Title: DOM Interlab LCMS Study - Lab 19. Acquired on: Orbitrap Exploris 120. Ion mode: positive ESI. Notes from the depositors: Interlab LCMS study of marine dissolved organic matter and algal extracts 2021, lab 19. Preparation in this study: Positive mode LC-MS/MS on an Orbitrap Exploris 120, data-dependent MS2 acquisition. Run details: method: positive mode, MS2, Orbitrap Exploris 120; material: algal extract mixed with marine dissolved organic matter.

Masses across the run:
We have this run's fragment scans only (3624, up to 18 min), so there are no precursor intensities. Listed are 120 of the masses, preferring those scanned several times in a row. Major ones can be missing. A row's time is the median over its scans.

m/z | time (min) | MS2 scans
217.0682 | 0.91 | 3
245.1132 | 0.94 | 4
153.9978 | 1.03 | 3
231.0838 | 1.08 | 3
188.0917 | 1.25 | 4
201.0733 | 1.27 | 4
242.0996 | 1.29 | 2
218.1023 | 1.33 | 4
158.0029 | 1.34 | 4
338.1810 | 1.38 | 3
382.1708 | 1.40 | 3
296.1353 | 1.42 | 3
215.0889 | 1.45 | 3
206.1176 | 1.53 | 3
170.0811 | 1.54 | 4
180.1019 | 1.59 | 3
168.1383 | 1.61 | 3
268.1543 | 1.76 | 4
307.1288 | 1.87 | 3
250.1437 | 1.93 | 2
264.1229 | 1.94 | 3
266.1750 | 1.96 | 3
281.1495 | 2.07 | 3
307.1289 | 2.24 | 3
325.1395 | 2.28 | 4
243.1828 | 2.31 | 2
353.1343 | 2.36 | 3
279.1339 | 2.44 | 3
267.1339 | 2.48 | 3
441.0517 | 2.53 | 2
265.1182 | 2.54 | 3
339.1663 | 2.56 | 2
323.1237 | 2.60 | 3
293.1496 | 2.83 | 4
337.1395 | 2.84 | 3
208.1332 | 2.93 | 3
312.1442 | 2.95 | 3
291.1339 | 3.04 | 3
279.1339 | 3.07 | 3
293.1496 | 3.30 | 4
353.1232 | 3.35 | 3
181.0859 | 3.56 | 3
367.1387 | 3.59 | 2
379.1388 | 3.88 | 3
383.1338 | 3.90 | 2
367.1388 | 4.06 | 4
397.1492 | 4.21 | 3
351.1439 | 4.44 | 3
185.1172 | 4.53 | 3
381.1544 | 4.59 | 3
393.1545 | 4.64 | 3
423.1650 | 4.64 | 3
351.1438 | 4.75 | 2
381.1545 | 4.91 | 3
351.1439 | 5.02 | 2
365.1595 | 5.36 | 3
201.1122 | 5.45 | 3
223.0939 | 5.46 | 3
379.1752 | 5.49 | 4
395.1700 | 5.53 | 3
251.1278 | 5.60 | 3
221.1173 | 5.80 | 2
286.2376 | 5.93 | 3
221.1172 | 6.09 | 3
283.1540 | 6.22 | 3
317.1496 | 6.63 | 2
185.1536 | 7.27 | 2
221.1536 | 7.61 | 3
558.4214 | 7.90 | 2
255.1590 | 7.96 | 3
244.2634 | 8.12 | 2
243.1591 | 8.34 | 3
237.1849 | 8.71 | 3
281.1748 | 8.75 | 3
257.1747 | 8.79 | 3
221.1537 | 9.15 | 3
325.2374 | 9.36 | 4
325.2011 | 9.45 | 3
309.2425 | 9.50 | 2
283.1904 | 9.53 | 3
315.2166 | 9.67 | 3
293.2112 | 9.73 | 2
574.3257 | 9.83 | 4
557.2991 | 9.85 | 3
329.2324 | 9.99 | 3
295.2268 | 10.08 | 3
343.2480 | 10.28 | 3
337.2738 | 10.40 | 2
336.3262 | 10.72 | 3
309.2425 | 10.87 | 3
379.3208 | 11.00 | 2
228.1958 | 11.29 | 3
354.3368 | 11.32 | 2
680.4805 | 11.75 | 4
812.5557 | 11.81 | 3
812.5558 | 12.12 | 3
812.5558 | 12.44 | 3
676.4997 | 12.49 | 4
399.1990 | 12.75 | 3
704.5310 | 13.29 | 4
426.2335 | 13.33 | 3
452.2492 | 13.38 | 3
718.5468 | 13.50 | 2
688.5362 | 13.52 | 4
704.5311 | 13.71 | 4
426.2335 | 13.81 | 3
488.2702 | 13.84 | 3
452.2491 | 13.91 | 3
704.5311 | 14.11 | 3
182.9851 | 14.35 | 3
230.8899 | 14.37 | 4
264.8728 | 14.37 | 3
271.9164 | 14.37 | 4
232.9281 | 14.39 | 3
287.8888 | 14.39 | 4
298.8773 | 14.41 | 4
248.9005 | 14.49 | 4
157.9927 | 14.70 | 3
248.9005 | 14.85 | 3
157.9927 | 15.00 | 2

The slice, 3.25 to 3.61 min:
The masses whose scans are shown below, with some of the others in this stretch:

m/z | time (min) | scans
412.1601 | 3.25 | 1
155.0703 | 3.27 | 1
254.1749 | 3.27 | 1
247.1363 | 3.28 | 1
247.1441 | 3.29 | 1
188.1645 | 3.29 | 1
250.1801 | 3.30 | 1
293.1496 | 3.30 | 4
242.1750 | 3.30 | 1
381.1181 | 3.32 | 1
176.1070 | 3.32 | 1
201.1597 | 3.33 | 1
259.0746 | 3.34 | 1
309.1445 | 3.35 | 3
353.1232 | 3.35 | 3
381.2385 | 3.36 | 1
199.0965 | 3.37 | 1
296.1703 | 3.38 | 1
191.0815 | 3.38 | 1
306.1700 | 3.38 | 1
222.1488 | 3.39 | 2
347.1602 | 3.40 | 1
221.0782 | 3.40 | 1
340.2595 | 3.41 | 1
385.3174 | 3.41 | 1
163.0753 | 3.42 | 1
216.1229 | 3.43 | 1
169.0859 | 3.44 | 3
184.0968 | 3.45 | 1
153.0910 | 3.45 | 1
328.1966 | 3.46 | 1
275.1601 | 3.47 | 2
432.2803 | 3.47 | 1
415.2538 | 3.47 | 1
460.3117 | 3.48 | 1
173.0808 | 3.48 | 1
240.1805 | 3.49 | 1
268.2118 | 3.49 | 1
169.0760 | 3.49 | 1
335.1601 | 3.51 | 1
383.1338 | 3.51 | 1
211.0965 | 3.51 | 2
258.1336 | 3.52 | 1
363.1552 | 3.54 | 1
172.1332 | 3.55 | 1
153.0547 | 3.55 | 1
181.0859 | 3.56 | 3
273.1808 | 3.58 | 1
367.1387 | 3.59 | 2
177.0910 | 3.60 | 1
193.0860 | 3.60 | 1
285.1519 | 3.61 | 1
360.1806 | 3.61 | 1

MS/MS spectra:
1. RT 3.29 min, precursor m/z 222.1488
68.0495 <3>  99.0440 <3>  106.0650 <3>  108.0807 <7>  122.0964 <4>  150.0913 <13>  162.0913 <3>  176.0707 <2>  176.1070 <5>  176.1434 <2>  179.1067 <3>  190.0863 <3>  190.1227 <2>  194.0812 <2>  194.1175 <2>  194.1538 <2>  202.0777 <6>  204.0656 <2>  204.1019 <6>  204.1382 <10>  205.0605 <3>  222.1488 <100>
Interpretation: The ion is C13H20NO2+. Confidence 1.00.
Assigned peaks: 68.0495 C4H6N+; 99.0440 C5H7O2+; 106.0650 C7H8N+; 108.0807 C7H10N+; 122.0964 C8H12N+; 150.0913 C9H12NO+ (loss of C4H8O); 162.0913 C10H12NO+ (loss of C3H8O); 176.1070 C11H14NO+ (loss of C2H6O); 176.1434 C12H18N+ (loss of CH2O2); 179.1067 C11H15O2+ (loss of C2H5N); 190.1227 C12H16NO+ (loss of CH4O); 194.1175 C11H16NO2+ (loss of C2H4); 194.1538 C12H20NO+ (loss of CO); 204.1382 C13H18NO+ (loss of H2O); 222.1488 C13H20NO2+ precursor

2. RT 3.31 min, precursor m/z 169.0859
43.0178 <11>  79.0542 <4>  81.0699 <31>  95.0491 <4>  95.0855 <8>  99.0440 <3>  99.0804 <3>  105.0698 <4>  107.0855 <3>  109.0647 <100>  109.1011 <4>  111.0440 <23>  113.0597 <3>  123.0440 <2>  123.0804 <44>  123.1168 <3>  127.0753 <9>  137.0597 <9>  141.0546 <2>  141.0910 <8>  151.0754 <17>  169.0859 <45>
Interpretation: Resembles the [M+H-H2O]+ spectrum of Vanylglycol (COc1cc(C(O)CO)ccc1O, m/z 167.0703); the precursor differs by +H2. That gives C9H13O3+. The scaffold is a hypothesis.
Assigned peaks: 79.0542 C6H7+ (loss of C3H6O3); 81.0699 C6H9+ (loss of C3H4O3); 95.0491 C6H7O+ (loss of C3H6O2); 109.0647 C7H9O+ (loss of C2H4O2); 111.0440 C6H7O2+ (loss of C3H6O); 113.0597 C6H9O2+ (loss of C3H4O); 127.0753 C7H11O2+ (loss of C2H2O); 137.0597 C8H9O2+ (loss of CH4O); 151.0754 C9H11O2+ (loss of H2O); 169.0859 C9H13O3+ precursor

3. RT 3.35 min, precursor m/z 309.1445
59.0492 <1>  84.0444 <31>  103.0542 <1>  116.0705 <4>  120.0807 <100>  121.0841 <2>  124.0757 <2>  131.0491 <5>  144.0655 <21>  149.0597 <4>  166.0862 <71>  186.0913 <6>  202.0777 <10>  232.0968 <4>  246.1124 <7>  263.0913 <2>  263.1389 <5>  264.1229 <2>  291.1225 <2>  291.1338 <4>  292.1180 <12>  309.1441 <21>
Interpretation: C15H21N2O5+; most likely C15H20N2O5 as [M+H]+. No structure assigned. Confidence 0.99. Likely class: Carboxylic acids and derivatives.
Assigned peaks: 84.0444 C4H6NO+; 116.0705 C5H10NO2+; 120.0807 C8H10N+; 131.0491 C9H7O+; 144.0655 C6H10NO3+; 149.0597 C9H9O2+; 166.0862 C9H12NO2+; 186.0913 C12H12NO+; 246.1124 C14H16NO3+ (loss of CH5NO2); 263.1389 C14H19N2O3+ (loss of CH2O2); 291.1338 C15H19N2O4+ (loss of H2O); 292.1180 C15H18NO5+ (loss of NH3); 309.1441 C15H21N2O5+ precursor
Structure candidates for C15H20N2O5 [M+H]+, most likely first: COC(=O)C(N)CCC(=O)NC(Cc1ccccc1)C(=O)O (in silico) (0.16); not listed (0.84)

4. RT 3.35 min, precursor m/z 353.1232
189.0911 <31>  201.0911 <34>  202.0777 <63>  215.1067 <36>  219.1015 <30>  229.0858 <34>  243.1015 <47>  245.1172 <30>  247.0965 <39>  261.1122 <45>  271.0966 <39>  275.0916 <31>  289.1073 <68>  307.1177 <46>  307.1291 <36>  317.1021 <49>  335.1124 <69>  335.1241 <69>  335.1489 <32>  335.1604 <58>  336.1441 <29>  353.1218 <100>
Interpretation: C17H21O8+; most likely C17H20O8 as [M+H]+. No structure assigned. Confidence 0.91.
Assigned peaks: 189.0911 C12H13O2+; 201.0911 C13H13O2+; 215.1067 C14H15O2+; 219.1015 C13H15O3+; 229.0858 C14H13O3+; 243.1015 C15H15O3+; 245.1172 C15H17O3+; 247.0965 C14H15O4+; 261.1122 C15H17O4+ (loss of C2H4O4); 271.0966 C16H15O4+; 275.0916 C15H15O5+ (loss of C2H6O3); 289.1073 C16H17O5+ (loss of CH2O2 + H2O); 307.1177 C16H19O6+ (loss of CH2O2); 317.1021 C17H17O6+ (loss of 2 H2O); 335.1124 C17H19O7+ (loss of H2O); 353.1218 C17H21O8+ precursor

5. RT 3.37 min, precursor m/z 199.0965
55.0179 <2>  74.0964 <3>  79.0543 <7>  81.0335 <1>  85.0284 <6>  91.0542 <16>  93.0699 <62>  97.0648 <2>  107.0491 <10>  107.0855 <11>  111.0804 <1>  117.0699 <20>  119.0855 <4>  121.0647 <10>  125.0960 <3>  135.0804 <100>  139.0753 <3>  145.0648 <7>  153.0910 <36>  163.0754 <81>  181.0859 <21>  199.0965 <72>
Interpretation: The ion is C10H15O4+. Confidence 1.00.
Assigned peaks: 79.0543 C6H7+; 85.0284 C4H5O2+; 91.0542 C7H7+; 93.0699 C7H9+; 107.0491 C7H7O+ (loss of C3H8O3); 107.0855 C8H11+ (loss of C2H4O4); 117.0699 C9H9+; 119.0855 C9H11+ (loss of CH4O4); 121.0647 C8H9O+ (loss of C2H6O3); 135.0804 C9H11O+ (loss of CH2O2 + H2O); 145.0648 C10H9O+ (loss of 3 H2O); 153.0910 C9H13O2+ (loss of CH2O2); 163.0754 C10H11O2+ (loss of 2 H2O); 181.0859 C10H13O3+ (loss of H2O); 199.0965 C10H15O4+ precursor

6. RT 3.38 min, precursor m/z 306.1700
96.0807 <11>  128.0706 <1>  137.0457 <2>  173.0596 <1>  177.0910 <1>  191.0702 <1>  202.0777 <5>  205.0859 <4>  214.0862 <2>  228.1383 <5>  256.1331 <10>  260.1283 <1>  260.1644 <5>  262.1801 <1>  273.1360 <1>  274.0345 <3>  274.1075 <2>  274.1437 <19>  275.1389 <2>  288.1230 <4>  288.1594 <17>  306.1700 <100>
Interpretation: C17H24NO4+; most likely C17H23NO4 as [M+H]+. No structure assigned. Confidence 0.88.
Assigned peaks: 96.0807 C6H10N+; 128.0706 C6H10NO2+; 173.0596 C11H9O2+; 177.0910 C11H13O2+; 191.0702 C11H11O3+; 205.0859 C12H13O3+; 228.1383 C15H18NO+ (loss of C2H6O3); 256.1331 C16H18NO2+; 260.1283 C15H18NO3+ (loss of C2H6O); 260.1644 C16H22NO2+ (loss of CH2O2); 262.1801 C16H24NO2+ (loss of CO2); 274.1437 C16H20NO3+ (loss of CH4O); 288.1594 C17H22NO3+ (loss of H2O); 306.1700 C17H24NO4+ precursor

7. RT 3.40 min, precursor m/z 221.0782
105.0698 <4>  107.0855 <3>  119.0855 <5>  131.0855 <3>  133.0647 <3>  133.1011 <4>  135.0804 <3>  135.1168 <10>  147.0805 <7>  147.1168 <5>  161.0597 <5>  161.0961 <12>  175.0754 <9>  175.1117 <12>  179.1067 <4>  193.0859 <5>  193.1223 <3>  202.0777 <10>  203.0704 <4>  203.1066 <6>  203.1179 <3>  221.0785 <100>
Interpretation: Best ion formula, uncertain: C10H14NaO4+.

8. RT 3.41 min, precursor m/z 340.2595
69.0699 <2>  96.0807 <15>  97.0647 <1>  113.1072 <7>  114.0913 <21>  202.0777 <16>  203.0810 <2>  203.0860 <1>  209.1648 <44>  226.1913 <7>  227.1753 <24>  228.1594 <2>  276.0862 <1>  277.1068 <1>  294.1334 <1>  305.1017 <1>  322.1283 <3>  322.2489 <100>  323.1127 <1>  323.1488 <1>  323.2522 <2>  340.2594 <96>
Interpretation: The ion is C18H34N3O3+. Confidence 0.99. Likely class: Lactams.
Assigned peaks: 96.0807 C6H10N+; 113.1072 C6H13N2+; 114.0913 C6H12NO+; 209.1648 C12H21N2O+; 226.1913 C12H24N3O+; 227.1753 C12H23N2O2+; 322.2489 C18H32N3O2+ (loss of H2O); 340.2594 C18H34N3O3+ precursor

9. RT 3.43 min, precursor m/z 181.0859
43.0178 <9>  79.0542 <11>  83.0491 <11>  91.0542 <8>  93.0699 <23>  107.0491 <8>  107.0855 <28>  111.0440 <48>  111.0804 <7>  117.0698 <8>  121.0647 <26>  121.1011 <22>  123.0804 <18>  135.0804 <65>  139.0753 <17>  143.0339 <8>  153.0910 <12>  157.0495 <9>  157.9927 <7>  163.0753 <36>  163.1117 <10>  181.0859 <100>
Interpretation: The ion is C10H13O3+. Confidence 1.00.
Assigned peaks: 43.0178 C2H3O+; 79.0542 C6H7+; 83.0491 C5H7O+ (loss of C5H6O2); 91.0542 C7H7+ (loss of C3H6O3); 93.0699 C7H9+ (loss of C3H4O3); 107.0491 C7H7O+ (loss of C3H6O2); 107.0855 C8H11+ (loss of C2H2O3); 111.0440 C6H7O2+ (loss of C4H6O); 111.0804 C7H11O+ (loss of C3H2O2); 117.0698 C9H9+ (loss of CH2O2 + H2O); 121.0647 C8H9O+ (loss of C2H4O2); 135.0804 C9H11O+ (loss of CH2O2); 139.0753 C8H11O2+ (loss of C2H2O); 153.0910 C9H13O2+ (loss of CO); 163.0753 C10H11O2+ (loss of H2O); 181.0859 C10H13O3+ precursor

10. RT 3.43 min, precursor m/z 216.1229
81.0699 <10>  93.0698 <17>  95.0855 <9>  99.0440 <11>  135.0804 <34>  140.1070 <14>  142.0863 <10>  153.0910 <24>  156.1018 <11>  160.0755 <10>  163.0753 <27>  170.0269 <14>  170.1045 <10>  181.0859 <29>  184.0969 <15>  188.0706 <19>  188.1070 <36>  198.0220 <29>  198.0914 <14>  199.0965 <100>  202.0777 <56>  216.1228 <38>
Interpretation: The ion is C10H18NO4+. Confidence 1.00.
Assigned peaks: 81.0699 C6H9+; 93.0698 C7H9+; 95.0855 C7H11+; 99.0440 C5H7O2+; 135.0804 C9H11O+; 153.0910 C9H13O2+ (loss of CH5NO2); 156.1018 C8H14NO2+ (loss of C2H4O2); 163.0753 C10H11O2+ (loss of 2 H2O + NH3); 181.0859 C10H13O3+ (loss of H2O + NH3); 184.0969 C9H14NO3+ (loss of CH4O); 199.0965 C10H15O4+ (loss of NH3); 216.1228 C10H18NO4+ precursor

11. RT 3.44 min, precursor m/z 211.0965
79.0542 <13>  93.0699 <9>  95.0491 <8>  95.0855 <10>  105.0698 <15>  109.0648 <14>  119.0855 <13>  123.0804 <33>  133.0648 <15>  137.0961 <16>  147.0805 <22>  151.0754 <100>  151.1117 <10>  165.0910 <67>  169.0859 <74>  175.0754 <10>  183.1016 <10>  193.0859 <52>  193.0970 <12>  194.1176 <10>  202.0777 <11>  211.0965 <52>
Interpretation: C11H15O4+; most likely C11H14O4 as [M+H]+. No structure assigned. Confidence 0.79.
Assigned peaks: 79.0542 C6H7+; 93.0699 C7H9+; 95.0491 C6H7O+; 95.0855 C7H11+; 105.0698 C8H9+; 109.0648 C7H9O+; 119.0855 C9H11+ (loss of C2H4O4); 133.0648 C9H9O+ (loss of C2H6O3); 147.0805 C10H11O+ (loss of CH2O2 + H2O); 151.0754 C9H11O2+ (loss of C2H4O2); 165.0910 C10H13O2+ (loss of CH2O2); 169.0859 C9H13O3+ (loss of C2H2O); 175.0754 C11H11O2+ (loss of 2 H2O); 183.1016 C10H15O3+ (loss of CO); 193.0859 C11H13O3+ (loss of H2O); 211.0965 C11H15O4+ precursor

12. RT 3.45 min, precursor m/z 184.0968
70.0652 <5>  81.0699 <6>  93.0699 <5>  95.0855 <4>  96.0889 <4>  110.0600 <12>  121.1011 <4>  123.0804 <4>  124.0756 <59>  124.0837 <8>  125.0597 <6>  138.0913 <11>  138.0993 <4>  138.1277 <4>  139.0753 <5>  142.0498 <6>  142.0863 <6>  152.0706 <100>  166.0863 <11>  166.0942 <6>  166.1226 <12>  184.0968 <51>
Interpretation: C9H14NO3+; most likely C9H13NO3 as [M+H]+. No structure assigned. Confidence 0.77.
Assigned peaks: 70.0652 C4H8N+; 81.0699 C6H9+; 93.0699 C7H9+ (loss of C2H5NO3); 95.0855 C7H11+ (loss of C2H3NO3); 110.0600 C6H8NO+ (loss of C3H6O2); 124.0756 C7H10NO+ (loss of C2H4O2); 125.0597 C7H9O2+ (loss of C2H5NO); 138.0913 C8H12NO+ (loss of CH2O2); 139.0753 C8H11O2+ (loss of CH3NO); 142.0498 C6H8NO3+ (loss of C3H6); 142.0863 C7H12NO2+ (loss of C2H2O); 152.0706 C8H10NO2+ (loss of CH4O); 166.0863 C9H12NO2+ (loss of H2O); 184.0968 C9H14NO3+ precursor

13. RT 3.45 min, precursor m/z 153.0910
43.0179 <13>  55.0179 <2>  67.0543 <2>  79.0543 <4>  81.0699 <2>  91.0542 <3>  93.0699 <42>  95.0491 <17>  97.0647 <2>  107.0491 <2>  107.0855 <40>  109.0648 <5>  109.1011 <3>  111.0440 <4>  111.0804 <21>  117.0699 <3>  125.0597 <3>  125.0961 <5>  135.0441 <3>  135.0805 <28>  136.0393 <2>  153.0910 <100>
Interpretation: The ion is C9H13O2+. Confidence 1.00.
Assigned peaks: 43.0179 C2H3O+; 67.0543 C5H7+ (loss of C4H6O2); 79.0543 C6H7+ (loss of C3H6O2); 81.0699 C6H9+ (loss of C3H4O2); 91.0542 C7H7+ (loss of C2H6O2); 93.0699 C7H9+ (loss of C2H4O2); 95.0491 C6H7O+ (loss of C3H6O); 97.0647 C6H9O+ (loss of C3H4O); 107.0491 C7H7O+ (loss of C2H6O); 107.0855 C8H11+ (loss of CH2O2); 109.0648 C7H9O+ (loss of C2H4O); 109.1011 C8H13+ (loss of CO2); 111.0440 C6H7O2+ (loss of C3H6); 111.0804 C7H11O+ (loss of C2H2O); 117.0699 C9H9+ (loss of 2 H2O); 125.0597 C7H9O2+ (loss of C2H4); 125.0961 C8H13O+ (loss of CO); 135.0805 C9H11O+ (loss of H2O); 153.0910 C9H13O2+ precursor

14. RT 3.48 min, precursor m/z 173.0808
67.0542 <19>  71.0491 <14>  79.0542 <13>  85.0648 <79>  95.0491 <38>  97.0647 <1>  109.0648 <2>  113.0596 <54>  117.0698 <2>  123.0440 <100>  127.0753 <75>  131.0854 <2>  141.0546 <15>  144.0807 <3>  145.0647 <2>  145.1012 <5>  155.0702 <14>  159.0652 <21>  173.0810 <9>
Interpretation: The ion is C8H13O4+. Confidence 1.00.
Assigned peaks: 67.0542 C5H7+; 71.0491 C4H7O+; 79.0542 C6H7+ (loss of C2H6O4); 85.0648 C5H9O+ (loss of C3H4O3); 95.0491 C6H7O+ (loss of C2H6O3); 113.0596 C6H9O2+ (loss of C2H4O2); 123.0440 C7H7O2+; 127.0753 C7H11O2+ (loss of CH2O2); 141.0546 C7H9O3+ (loss of CH4O); 155.0702 C8H11O3+ (loss of H2O); 159.0652 C7H11O4+ (loss of CH2); 173.0810 C8H13O4+ precursor

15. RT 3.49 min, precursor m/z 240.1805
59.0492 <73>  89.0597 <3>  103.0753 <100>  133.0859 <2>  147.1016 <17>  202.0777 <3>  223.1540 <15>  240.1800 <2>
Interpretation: [M+NH4]+ of C10H22O5: Tetraglyme, COCCOCCOCCOCCOC. Confidence 0.99. Likely class: Organooxygen compounds.
Assigned peaks: 59.0492 C3H7O+; 103.0753 C5H11O2+ (*CCOCCOC); 147.1016 C7H15O3+ (*CCOCCOCCOC); 223.1540 C10H23O5+ (loss of NH3); 240.1800 C10H26NO5+ precursor
Structure candidates for C10H22O5 [M+NH4]+, most likely first: Tetraglyme, COCCOCCOCCOCCOC (0.99); not listed (0.01)

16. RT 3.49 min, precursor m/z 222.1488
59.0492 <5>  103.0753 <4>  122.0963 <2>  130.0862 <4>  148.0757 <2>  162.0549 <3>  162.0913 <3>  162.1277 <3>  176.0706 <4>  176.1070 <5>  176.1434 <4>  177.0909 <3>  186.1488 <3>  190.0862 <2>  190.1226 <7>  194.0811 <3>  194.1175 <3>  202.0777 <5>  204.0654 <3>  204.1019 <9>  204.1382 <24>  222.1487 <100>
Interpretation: The ion is C13H20NO2+. Confidence 0.99.
Assigned peaks: 59.0492 C3H7O+; 103.0753 C5H11O2+; 122.0963 C8H12N+; 130.0862 C6H12NO2+ (loss of C7H8); 148.0757 C9H10NO+ (loss of C4H10O); 162.0913 C10H12NO+ (loss of C3H8O); 162.1277 C11H16N+ (loss of C2H4O2); 176.1070 C11H14NO+ (loss of C2H6O); 176.1434 C12H18N+ (loss of CH2O2); 177.0909 C11H13O2+ (loss of C2H7N); 190.1226 C12H16NO+ (loss of CH4O); 194.1175 C11H16NO2+ (loss of C2H4); 204.1382 C13H18NO+ (loss of H2O); 222.1487 C13H20NO2+ precursor

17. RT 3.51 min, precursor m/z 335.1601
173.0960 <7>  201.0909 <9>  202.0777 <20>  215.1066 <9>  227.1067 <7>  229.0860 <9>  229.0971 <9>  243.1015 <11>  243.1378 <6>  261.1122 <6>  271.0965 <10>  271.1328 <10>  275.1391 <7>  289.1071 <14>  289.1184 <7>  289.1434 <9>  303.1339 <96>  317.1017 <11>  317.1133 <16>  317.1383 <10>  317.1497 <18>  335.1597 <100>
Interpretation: Best ion formula, uncertain: C17H23N2O5+. Confidence 0.73.
Assigned peaks: 173.0960 C12H13O+; 201.0909 C13H13O2+; 215.1066 C14H15O2+; 227.1067 C15H15O2+; 229.0860 C14H13O3+; 229.0971 C13H13N2O2+; 243.1015 C15H15O3+ (loss of C2H8N2O2); 243.1378 C16H19O2+ (loss of CH4N2O3); 261.1122 C15H17O4+ (loss of C2H6N2O); 271.0965 C16H15O4+; 275.1391 C15H19N2O3+ (loss of C2H4O2); 289.1071 C16H17O5+ (loss of CH6N2); 289.1184 C15H17N2O4+ (loss of C2H6O); 303.1339 C16H19N2O4+ (loss of CH4O); 317.1497 C17H21N2O4+ (loss of H2O); 335.1597 C17H23N2O5+ precursor

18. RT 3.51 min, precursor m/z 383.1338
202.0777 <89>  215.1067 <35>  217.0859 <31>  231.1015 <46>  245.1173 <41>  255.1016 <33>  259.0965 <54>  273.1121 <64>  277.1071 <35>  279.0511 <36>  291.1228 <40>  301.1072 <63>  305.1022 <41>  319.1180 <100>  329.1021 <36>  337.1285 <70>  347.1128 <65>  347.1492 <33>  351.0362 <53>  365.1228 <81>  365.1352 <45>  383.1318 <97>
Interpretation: The ion is C18H23O9+. Confidence 1.00.
Assigned peaks: 215.1067 C14H15O2+; 217.0859 C13H13O3+; 231.1015 C14H15O3+; 245.1173 C15H17O3+; 255.1016 C16H15O3+; 259.0965 C15H15O4+; 273.1121 C16H17O4+; 277.1071 C15H17O5+; 291.1228 C16H19O5+ (loss of C2H4O4); 301.1072 C17H17O5+; 305.1022 C16H17O6+ (loss of C2H6O3); 319.1180 C17H19O6+ (loss of CH2O2 + H2O); 329.1021 C18H17O6+ (loss of 3 H2O); 337.1285 C17H21O7+ (loss of CH2O2); 347.1128 C18H19O7+ (loss of 2 H2O); 365.1228 C18H21O8+ (loss of H2O); 383.1318 C18H23O9+ precursor

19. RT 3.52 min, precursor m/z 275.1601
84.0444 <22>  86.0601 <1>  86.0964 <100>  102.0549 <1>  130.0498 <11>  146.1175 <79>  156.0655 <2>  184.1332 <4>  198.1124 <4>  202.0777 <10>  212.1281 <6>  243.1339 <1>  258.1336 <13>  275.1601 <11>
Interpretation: Level 3: related to the [M+H]+ ion of gamma-Glutamylleucine, CC(C)CC(N=C(O)CCC(N)C(=O)O)C(=O)O, with +CH2 (+14.0157 Da). That gives C12H22N2O5 ([M+H]+). Most simply one more CH2 (methylated form or homolog), position undetermined.
Assigned peaks: 84.0444 C4H6NO+; 86.0601 C4H8NO+; 86.0964 C5H12N+; 102.0549 C4H8NO2+; 130.0498 C5H8NO3+; 146.1175 C7H16NO2+; 156.0655 C7H10NO3+; 184.1332 C10H18NO2+ (loss of C2H5NO3); 198.1124 C10H16NO3+ (loss of C2H7NO2); 212.1281 C11H18NO3+ (loss of CH5NO2); 243.1339 C11H19N2O4+ (loss of CH4O); 258.1336 C12H20NO5+ (loss of NH3); 275.1601 C12H23N2O5+ precursor

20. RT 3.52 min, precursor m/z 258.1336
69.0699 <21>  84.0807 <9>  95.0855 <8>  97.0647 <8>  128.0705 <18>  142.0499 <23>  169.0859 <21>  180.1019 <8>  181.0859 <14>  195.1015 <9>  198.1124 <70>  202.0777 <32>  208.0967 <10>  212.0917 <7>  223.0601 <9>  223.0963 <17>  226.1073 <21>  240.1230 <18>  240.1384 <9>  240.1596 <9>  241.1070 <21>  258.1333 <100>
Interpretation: Comes out with scan 19, and together they fit one molecule, C12H22N2O5, as [M+H]+ there and [M+H-NH3]+ here. The ion is then C12H20NO5+.
Assigned peaks: 69.0699 C5H9+; 84.0807 C5H10N+; 95.0855 C7H11+; 97.0647 C6H9O+; 128.0705 C6H10NO2+; 142.0499 C6H8NO3+; 169.0859 C9H13O3+ (loss of C3H7NO2); 180.1019 C10H14NO2+ (loss of C2H6O3); 181.0859 C10H13O3+ (loss of C2H7NO2); 195.1015 C11H15O3+ (loss of CH5NO2); 198.1124 C10H16NO3+ (loss of C2H4O2); 208.0967 C11H14NO3+; 212.0917 C10H14NO4+ (loss of C2H6O); 223.0963 C12H15O4+ (loss of H2O + NH3); 226.1073 C11H16NO4+ (loss of CH4O); 240.1230 C12H18NO4+ (loss of H2O); 241.1070 C12H17O5+ (loss of NH3); 258.1333 C12H20NO5+ precursor

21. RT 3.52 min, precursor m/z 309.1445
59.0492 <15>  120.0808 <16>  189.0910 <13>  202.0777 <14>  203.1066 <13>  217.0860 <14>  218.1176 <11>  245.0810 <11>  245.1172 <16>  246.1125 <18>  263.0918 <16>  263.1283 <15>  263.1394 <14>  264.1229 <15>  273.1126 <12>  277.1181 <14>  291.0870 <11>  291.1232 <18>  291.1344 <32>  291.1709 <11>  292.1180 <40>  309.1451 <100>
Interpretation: The ion is C15H21N2O5+. Confidence 0.99.
Assigned peaks: 59.0492 C3H7O+; 120.0808 C8H10N+; 189.0910 C12H13O2+; 203.1066 C13H15O2+; 217.0860 C13H13O3+ (loss of C2H8N2O2); 218.1176 C13H16NO2+ (loss of C2H5NO3); 245.0810 C14H13O4+; 246.1125 C14H16NO3+ (loss of CH5NO2); 263.0918 C14H15O5+ (loss of CH6N2); 263.1394 C14H19N2O3+ (loss of CH2O2); 264.1229 C14H18NO4+ (loss of CH3NO); 277.1181 C14H17N2O4+ (loss of CH4O); 291.1344 C15H19N2O4+ (loss of H2O); 292.1180 C15H18NO5+ (loss of NH3); 309.1451 C15H21N2O5+ precursor

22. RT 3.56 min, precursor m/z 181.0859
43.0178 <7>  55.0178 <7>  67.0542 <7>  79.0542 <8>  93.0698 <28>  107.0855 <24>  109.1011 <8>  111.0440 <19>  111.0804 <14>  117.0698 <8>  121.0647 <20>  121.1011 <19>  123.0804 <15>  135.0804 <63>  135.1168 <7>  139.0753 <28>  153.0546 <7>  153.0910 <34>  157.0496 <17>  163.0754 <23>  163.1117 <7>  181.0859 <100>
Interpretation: The ion is C10H13O3+. Confidence 1.00.
Assigned peaks: 43.0178 C2H3O+; 55.0178 C3H3O+; 67.0542 C5H7+; 79.0542 C6H7+; 93.0698 C7H9+ (loss of C3H4O3); 107.0855 C8H11+ (loss of C2H2O3); 109.1011 C8H13+ (loss of C2O3); 111.0440 C6H7O2+ (loss of C4H6O); 111.0804 C7H11O+ (loss of C3H2O2); 117.0698 C9H9+ (loss of CH2O2 + H2O); 121.0647 C8H9O+ (loss of C2H4O2); 135.0804 C9H11O+ (loss of CH2O2); 139.0753 C8H11O2+ (loss of C2H2O); 153.0546 C8H9O3+ (loss of C2H4); 153.0910 C9H13O2+ (loss of CO); 163.0754 C10H11O2+ (loss of H2O); 181.0859 C10H13O3+ precursor

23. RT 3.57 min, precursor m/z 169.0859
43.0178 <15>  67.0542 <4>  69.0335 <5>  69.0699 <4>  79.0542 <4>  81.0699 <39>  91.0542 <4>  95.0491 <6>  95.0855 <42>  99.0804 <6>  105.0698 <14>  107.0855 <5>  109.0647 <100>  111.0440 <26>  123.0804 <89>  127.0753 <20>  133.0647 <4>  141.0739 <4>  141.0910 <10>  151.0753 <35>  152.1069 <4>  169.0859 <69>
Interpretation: The ion is C9H13O3+. Confidence 1.00.
Assigned peaks: 43.0178 C2H3O+; 67.0542 C5H7+; 69.0335 C4H5O+; 79.0542 C6H7+ (loss of C3H6O3); 81.0699 C6H9+ (loss of C3H4O3); 91.0542 C7H7+ (loss of C2H6O3); 95.0491 C6H7O+ (loss of C3H6O2); 95.0855 C7H11+ (loss of C2H2O3); 99.0804 C6H11O+ (loss of C3H2O2); 105.0698 C8H9+ (loss of CH2O2 + H2O); 107.0855 C8H11+ (loss of CH2O3); 109.0647 C7H9O+ (loss of C2H4O2); 111.0440 C6H7O2+ (loss of C3H6O); 127.0753 C7H11O2+ (loss of C2H2O); 141.0910 C8H13O2+ (loss of CO); 151.0753 C9H11O2+ (loss of H2O); 169.0859 C9H13O3+ precursor

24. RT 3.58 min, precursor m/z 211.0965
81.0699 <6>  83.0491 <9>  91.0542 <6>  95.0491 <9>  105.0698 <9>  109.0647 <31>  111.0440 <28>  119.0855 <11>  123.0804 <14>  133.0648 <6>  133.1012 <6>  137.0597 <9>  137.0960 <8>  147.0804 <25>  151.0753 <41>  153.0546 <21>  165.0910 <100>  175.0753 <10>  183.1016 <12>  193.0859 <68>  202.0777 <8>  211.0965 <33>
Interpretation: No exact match. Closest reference: artemisinin, CC1CCC2C(C)C(=O)OC3OC4(C)CCC1C32OO4 ([M+H-H2O]+ 265.1434), shifted by -54.0470 (-C4H6). Ion formula C11H15O4+. The link is tentative.
Assigned peaks: 81.0699 C6H9+; 91.0542 C7H7+; 95.0491 C6H7O+; 105.0698 C8H9+; 109.0647 C7H9O+; 111.0440 C6H7O2+; 119.0855 C9H11+ (loss of C2H4O4); 133.0648 C9H9O+ (loss of C2H6O3); 133.1012 C10H13+ (loss of CH2O4); 137.0597 C8H9O2+ (loss of C3H6O2); 147.0804 C10H11O+ (loss of CH2O2 + H2O); 151.0753 C9H11O2+ (loss of C2H4O2); 153.0546 C8H9O3+ (loss of C3H6O); 165.0910 C10H13O2+ (loss of CH2O2); 175.0753 C11H11O2+ (loss of 2 H2O); 183.1016 C10H15O3+ (loss of CO); 193.0859 C11H13O3+ (loss of H2O); 211.0965 C11H15O4+ precursor

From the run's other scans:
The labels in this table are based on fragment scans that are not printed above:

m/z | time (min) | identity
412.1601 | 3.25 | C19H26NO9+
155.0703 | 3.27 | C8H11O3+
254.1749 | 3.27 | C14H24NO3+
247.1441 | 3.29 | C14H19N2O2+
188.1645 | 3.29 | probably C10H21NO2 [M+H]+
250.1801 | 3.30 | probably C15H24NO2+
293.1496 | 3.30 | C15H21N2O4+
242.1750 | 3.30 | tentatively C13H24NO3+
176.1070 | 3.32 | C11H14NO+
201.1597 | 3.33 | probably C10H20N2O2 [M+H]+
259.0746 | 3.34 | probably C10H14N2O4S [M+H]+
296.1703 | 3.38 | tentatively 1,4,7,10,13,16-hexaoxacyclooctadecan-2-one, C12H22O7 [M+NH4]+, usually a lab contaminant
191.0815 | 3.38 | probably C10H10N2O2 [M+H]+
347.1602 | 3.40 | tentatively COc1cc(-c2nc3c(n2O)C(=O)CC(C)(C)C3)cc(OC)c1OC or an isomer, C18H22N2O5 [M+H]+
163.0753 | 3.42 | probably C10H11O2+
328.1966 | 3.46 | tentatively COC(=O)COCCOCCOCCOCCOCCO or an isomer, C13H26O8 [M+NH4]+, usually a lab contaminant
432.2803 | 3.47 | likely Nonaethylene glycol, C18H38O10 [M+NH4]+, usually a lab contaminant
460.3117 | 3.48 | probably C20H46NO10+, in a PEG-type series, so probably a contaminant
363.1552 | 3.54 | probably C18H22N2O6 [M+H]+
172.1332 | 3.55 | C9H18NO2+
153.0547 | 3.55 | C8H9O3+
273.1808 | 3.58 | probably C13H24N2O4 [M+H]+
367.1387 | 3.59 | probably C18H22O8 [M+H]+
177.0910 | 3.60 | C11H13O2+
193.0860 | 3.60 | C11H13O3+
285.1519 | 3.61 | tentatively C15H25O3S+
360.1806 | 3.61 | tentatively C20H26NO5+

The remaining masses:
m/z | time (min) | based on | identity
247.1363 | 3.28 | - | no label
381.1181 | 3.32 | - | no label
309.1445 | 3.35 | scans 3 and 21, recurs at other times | probably C15H20N2O5 [M+H]+ (perhaps background, or a peak's tail)
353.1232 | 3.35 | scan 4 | probably C17H20O8 [M+H]+
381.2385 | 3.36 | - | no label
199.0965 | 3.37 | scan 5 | C10H15O4+
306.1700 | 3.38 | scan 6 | probably C17H23NO4 [M+H]+
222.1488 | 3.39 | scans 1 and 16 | C13H20NO2+
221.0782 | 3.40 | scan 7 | tentatively C10H14NaO4+
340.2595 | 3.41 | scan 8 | C18H34N3O3+
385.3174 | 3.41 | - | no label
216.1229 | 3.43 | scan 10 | C10H18NO4+
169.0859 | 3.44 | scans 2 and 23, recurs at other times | C9H13O3+ (perhaps background, or a peak's tail)
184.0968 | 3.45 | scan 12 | probably C9H13NO3 [M+H]+
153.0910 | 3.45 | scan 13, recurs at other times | C9H13O2+ (perhaps background, or a peak's tail)
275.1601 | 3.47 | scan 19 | probably C12H22N2O5 [M+H]+
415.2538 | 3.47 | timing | probably [M+H]+ of the molecule that gives 432.2803 (likely Nonaethylene glycol), usually a lab contaminant
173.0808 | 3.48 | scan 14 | C8H13O4+
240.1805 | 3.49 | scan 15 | Tetraglyme, C10H22O5 [M+NH4]+, usually a lab contaminant
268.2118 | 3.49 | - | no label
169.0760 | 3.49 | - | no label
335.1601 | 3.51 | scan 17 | tentatively C17H23N2O5+
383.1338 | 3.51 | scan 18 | C18H23O9+
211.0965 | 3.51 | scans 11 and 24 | probably C11H14O4 [M+H]+
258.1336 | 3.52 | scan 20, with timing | probably [M+H-NH3]+ of the molecule that gives 275.1601 (C12H22N2O5)
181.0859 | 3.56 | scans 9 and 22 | C10H13O3+

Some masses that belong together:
- At 3.47 min, 2 masses probably come from one molecule, C12H22N2O5: 275.1601 [M+H]+ and 258.1336 [M+H-NH3]+.
- At 3.47 min, 2 masses probably come from one molecule, likely Nonaethylene glycol (C18H38O10), usually a lab contaminant: 432.2803 [M+NH4]+ and 415.2538 [M+H]+.